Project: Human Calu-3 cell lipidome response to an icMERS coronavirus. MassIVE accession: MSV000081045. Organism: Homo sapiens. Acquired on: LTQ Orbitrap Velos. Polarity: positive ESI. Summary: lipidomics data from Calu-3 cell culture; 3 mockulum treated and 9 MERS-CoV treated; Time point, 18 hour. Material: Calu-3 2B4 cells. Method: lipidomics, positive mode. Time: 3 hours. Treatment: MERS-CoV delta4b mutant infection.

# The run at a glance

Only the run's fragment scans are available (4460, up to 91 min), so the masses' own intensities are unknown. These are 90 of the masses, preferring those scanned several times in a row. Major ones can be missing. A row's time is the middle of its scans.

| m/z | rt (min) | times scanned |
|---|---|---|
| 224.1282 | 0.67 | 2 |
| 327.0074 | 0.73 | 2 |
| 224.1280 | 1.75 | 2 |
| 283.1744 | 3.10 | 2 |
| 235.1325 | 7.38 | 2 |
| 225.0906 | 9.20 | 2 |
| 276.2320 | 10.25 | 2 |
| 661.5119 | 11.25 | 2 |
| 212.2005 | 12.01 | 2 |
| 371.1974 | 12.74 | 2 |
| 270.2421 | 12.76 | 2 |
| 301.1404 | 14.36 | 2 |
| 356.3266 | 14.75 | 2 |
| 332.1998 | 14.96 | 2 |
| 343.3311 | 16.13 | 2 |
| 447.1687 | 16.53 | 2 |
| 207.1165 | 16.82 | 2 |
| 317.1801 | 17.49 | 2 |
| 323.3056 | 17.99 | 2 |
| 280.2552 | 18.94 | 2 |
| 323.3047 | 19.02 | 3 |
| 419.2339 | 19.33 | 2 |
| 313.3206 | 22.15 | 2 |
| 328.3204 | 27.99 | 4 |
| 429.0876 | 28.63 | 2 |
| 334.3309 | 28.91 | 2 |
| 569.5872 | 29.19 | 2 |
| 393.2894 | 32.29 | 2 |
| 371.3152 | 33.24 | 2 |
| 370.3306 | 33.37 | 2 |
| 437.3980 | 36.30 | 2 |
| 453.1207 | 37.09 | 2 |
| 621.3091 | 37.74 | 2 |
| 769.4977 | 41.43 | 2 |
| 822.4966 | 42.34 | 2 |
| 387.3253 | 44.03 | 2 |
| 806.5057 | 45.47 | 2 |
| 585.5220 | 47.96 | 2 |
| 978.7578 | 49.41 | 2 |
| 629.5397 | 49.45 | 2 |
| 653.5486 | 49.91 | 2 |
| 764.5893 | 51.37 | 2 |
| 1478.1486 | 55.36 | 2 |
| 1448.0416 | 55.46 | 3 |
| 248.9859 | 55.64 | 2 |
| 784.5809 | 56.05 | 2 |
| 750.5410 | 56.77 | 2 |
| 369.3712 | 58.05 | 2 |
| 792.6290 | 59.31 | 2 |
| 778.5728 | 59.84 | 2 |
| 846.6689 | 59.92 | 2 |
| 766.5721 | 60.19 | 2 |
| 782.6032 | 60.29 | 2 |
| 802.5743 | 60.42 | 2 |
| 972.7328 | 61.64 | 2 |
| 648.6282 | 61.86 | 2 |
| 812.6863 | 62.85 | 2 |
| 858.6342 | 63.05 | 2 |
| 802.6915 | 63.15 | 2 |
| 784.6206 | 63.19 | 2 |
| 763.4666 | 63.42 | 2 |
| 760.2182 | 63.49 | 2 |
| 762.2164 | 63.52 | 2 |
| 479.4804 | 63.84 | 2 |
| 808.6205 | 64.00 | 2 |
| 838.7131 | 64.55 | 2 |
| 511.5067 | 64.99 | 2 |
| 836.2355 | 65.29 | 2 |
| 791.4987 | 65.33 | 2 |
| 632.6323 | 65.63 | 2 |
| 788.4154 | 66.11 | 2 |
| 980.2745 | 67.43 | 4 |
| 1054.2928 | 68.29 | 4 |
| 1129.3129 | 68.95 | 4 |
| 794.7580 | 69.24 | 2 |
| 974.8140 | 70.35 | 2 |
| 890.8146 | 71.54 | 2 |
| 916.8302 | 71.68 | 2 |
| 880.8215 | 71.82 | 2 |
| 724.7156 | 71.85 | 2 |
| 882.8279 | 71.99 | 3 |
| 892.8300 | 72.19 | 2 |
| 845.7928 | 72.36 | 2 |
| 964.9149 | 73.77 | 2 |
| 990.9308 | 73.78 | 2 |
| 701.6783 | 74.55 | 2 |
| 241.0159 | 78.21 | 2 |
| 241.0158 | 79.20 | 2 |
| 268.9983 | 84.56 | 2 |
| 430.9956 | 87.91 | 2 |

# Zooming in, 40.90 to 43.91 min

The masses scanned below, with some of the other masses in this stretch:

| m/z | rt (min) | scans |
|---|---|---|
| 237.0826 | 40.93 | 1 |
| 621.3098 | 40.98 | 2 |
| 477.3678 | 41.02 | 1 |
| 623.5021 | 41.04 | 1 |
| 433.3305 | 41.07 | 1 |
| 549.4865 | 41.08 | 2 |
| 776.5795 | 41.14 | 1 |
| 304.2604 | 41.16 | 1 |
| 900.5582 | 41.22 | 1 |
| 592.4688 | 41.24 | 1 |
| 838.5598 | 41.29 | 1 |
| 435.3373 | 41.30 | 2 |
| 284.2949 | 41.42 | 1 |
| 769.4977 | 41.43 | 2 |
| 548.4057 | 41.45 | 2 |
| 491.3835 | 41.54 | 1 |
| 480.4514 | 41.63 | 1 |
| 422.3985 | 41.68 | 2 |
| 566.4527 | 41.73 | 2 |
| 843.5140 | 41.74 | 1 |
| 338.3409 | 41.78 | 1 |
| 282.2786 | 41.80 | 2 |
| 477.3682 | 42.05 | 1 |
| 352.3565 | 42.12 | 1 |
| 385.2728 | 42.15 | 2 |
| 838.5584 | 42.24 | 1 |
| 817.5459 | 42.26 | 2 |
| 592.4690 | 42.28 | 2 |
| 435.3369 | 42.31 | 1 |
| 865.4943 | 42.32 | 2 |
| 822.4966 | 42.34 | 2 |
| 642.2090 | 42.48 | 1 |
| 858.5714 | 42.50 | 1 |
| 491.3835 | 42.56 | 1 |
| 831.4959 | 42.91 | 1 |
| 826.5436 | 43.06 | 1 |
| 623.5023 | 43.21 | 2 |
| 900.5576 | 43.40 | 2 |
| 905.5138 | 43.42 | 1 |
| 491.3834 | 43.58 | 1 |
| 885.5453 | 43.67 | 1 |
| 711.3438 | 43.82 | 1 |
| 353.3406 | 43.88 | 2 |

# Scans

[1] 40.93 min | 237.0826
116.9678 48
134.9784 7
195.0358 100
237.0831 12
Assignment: Reads as inorganic or metal-containing ion.

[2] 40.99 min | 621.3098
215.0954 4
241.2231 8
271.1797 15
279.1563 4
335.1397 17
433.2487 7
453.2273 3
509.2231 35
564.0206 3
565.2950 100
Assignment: Ion formula C33H51O7P2+; adduct and structure open. A better scan would help confirm this.

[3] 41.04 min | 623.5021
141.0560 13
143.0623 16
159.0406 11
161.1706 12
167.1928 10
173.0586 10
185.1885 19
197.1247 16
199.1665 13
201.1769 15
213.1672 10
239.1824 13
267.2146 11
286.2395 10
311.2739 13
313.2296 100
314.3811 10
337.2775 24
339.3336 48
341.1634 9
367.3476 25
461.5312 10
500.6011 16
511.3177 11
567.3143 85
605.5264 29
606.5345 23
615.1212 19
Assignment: Ion formula C41H67O4+; adduct and structure open. A better scan would help confirm this. Some main peaks are unassigned, so the spectrum may be mixed.

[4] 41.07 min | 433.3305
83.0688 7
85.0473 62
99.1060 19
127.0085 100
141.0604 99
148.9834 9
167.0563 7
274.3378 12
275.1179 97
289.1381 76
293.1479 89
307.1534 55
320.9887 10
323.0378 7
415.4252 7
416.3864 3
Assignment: Ion formula probably C27H45O4+. A better scan would help confirm this. Some main peaks are unassigned, so the spectrum may be mixed.

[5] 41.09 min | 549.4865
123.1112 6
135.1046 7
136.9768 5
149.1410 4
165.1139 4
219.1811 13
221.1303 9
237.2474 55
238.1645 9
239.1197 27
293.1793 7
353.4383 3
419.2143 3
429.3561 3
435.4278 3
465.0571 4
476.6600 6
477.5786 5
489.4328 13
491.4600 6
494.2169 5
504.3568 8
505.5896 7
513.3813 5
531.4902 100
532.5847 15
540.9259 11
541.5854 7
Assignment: Ion formula C35H65O4+; adduct and structure open. A better scan would help confirm this.

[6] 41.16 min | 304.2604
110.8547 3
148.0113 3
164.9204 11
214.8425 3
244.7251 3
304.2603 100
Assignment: Ion formula C18H35NNaO+; adduct and structure open. Another ion of the same compound would help confirm this.

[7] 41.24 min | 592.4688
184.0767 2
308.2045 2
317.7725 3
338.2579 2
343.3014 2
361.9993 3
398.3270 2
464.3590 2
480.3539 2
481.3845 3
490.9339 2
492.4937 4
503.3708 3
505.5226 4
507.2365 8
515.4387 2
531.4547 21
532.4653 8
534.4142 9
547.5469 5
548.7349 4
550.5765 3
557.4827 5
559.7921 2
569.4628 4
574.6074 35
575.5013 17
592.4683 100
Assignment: Ion formula C32H67NO6P+; adduct and structure open. A better scan would help confirm this.

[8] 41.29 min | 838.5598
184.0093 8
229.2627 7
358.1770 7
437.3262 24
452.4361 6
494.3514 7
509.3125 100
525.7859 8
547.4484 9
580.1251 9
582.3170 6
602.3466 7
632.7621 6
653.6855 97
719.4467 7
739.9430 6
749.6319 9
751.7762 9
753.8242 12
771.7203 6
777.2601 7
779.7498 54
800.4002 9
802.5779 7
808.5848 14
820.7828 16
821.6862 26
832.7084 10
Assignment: Ion formula probably C46H81NO10P+. Another ion of the same compound would help confirm this. Some main peaks are unassigned, so the spectrum may be mixed.

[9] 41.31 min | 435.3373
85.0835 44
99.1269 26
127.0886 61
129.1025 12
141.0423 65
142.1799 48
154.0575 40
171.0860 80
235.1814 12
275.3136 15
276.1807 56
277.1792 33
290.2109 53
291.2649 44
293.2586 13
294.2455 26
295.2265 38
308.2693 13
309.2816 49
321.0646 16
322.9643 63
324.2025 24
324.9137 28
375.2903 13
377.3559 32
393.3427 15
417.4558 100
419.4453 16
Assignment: Fragments with one fitting formula: 129.1025 C6H13N2O+. No formula scored well. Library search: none.

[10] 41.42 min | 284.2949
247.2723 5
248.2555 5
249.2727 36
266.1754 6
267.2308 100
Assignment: Ion formula probably C18H38NO+. A better scan would help confirm this.

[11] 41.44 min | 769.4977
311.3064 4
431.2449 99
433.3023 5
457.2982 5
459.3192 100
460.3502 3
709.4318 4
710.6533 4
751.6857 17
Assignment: Ion formula probably C40H75NaO10P+. Another ion of the same compound would help confirm this. Some main peaks are unassigned, so the spectrum may be mixed.

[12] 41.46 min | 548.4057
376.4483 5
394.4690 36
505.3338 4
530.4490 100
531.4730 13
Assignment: Ion formula probably C29H59NO6P+. A better scan would help confirm this. Some main peaks are unassigned, so the spectrum may be mixed.

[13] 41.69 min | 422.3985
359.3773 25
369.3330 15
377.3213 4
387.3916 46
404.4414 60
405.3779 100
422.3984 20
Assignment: Ion formula probably C27H52NO2+. A better scan would help confirm this.

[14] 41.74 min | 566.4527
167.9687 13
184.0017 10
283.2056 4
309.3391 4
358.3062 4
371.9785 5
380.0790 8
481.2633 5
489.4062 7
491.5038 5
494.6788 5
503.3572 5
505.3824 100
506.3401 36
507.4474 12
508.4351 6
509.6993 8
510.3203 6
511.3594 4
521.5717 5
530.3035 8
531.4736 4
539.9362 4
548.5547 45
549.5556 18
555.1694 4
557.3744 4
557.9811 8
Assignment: Ion formula C30H65NO6P+; adduct and structure open. A better scan would help confirm this.

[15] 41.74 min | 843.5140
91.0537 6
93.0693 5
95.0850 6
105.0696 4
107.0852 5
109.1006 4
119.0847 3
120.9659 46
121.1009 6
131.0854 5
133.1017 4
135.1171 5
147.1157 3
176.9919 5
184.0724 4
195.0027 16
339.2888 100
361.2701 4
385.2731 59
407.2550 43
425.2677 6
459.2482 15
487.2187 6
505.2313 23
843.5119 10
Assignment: Ion formula probably C46H77NaO10P+.
Peaks:
843.5119: precursor
505.2313: C25H39NaO7P+
385.2731: C25H37O3+
339.2888: C21H39O3+
195.0027: C3H9NaO6P+
176.9919: C3H7NaO5P+
135.1171: C10H15+
131.0854: C10H11+
121.1009: C9H13+
107.0852: C8H11+
95.0850: C7H11+
93.0693: C7H9+
91.0537: C7H7+

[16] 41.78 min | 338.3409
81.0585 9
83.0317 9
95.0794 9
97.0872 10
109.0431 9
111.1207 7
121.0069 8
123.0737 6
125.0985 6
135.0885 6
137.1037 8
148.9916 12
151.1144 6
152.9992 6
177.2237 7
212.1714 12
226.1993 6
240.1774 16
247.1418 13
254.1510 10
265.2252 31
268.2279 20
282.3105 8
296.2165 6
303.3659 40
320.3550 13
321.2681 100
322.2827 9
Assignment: Ion formula probably C22H44NO+. A better scan would help confirm this.

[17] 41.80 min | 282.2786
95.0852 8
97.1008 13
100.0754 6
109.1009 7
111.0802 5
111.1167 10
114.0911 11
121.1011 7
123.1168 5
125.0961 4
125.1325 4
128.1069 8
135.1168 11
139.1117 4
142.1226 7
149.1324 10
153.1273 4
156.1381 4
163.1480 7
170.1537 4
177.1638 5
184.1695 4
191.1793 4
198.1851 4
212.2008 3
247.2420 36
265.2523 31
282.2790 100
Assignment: Tentatively the lipid FA 18:1 amide (C18H35NO, [M+H]+).
Peaks:
282.2790: precursor
265.2523: C18H33O+ loss of NH3
247.2420: C18H31+ loss of H2O + NH3
212.2008: C13H26NO+ loss of C5H10
198.1851: C12H24NO+ loss of C6H12
184.1695: C11H22NO+ loss of C7H14
170.1537: C10H20NO+
156.1381: C9H18NO+
153.1273: C10H17O+
149.1324: C11H17+
142.1226: C8H16NO+
139.1117: C9H15O+
135.1168: C10H15+
128.1069: C7H14NO+
125.1325: C9H17+
125.0961: C8H13O+
123.1168: C9H15+
121.1011: C9H13+
114.0911: C6H12NO+
111.1167: C8H15+
111.0802: C7H11O+
109.1009: C8H13+
100.0754: C5H10NO+
97.1008: C7H13+
95.0852: C7H11+

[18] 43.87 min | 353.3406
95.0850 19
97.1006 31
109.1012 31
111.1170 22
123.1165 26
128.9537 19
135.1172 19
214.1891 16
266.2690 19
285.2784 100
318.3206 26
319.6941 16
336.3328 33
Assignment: Likely formula C23H44O2 ([M+H]+, ion C23H45O2+).
Peaks:
285.2784: C18H37O2+ loss of C5H8
135.1172: C10H15+
123.1165: C9H15+
111.1170: C8H15+
109.1012: C8H13+
97.1006: C7H13+
95.0850: C7H11+

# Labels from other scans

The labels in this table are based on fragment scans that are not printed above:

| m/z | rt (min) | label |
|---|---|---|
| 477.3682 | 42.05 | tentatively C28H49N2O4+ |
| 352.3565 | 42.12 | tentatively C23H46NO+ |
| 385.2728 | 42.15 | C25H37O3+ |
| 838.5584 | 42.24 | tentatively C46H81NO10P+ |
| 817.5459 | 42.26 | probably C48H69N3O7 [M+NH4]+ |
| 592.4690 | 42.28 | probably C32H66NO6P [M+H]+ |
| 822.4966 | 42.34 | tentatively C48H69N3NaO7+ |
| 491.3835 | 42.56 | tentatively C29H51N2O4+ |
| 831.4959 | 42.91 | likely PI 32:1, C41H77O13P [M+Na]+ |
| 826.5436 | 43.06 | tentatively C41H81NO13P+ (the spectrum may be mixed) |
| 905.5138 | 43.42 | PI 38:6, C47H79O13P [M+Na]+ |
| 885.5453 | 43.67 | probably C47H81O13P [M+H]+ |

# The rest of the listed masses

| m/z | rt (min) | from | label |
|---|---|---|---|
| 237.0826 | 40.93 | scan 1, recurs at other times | probably an inorganic or metal-containing ion (perhaps background, or a peak's tail) |
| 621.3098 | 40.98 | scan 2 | probably C33H51O7P2+ |
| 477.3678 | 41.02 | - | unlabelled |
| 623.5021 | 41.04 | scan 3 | probably C41H67O4+ (the spectrum may be mixed) |
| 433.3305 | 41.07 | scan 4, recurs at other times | tentatively C27H45O4+ (the spectrum may be mixed) (perhaps background, or a peak's tail) |
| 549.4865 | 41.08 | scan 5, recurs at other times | probably C35H65O4+ (perhaps background, or a peak's tail) |
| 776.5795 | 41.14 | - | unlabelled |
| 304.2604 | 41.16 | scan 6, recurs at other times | probably C18H35NNaO+ (perhaps background, or a peak's tail) |
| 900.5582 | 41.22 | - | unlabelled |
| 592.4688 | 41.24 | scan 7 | probably C32H67NO6P+ |
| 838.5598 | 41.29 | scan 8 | tentatively C46H81NO10P+ (the spectrum may be mixed) |
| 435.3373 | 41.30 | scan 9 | unlabelled |
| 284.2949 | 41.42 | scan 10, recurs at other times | tentatively C18H38NO+ (perhaps background, or a peak's tail) |
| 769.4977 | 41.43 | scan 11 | tentatively C40H75NaO10P+ (the spectrum may be mixed) |
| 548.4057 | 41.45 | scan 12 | tentatively C29H59NO6P+ (the spectrum may be mixed) |
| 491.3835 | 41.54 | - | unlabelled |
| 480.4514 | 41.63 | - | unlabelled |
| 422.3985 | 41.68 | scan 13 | tentatively C27H52NO2+ |
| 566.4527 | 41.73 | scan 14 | probably C30H65NO6P+ |
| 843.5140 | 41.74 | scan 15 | tentatively C46H77NaO10P+ |
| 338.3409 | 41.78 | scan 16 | tentatively C22H44NO+ |
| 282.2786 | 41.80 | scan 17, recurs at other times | tentatively FA 18:1 amide, C18H35NO [M+H]+, usually a lab contaminant (perhaps background, or a peak's tail) |
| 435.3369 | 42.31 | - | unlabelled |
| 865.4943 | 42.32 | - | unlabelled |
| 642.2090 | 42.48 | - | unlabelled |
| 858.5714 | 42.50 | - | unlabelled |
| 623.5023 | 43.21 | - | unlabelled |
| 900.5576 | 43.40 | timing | probably [M+NH4]+ of the molecule that gives 905.5138 (PI 38:6) |
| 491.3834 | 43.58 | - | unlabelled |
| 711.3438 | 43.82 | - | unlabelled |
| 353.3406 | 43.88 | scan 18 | probably C23H44O2 [M+H]+ |

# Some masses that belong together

- At 43.42 min, 2 masses probably come from one molecule, PI 38:6 (C47H79O13P): 905.5138 [M+Na]+ and 900.5576 [M+NH4]+.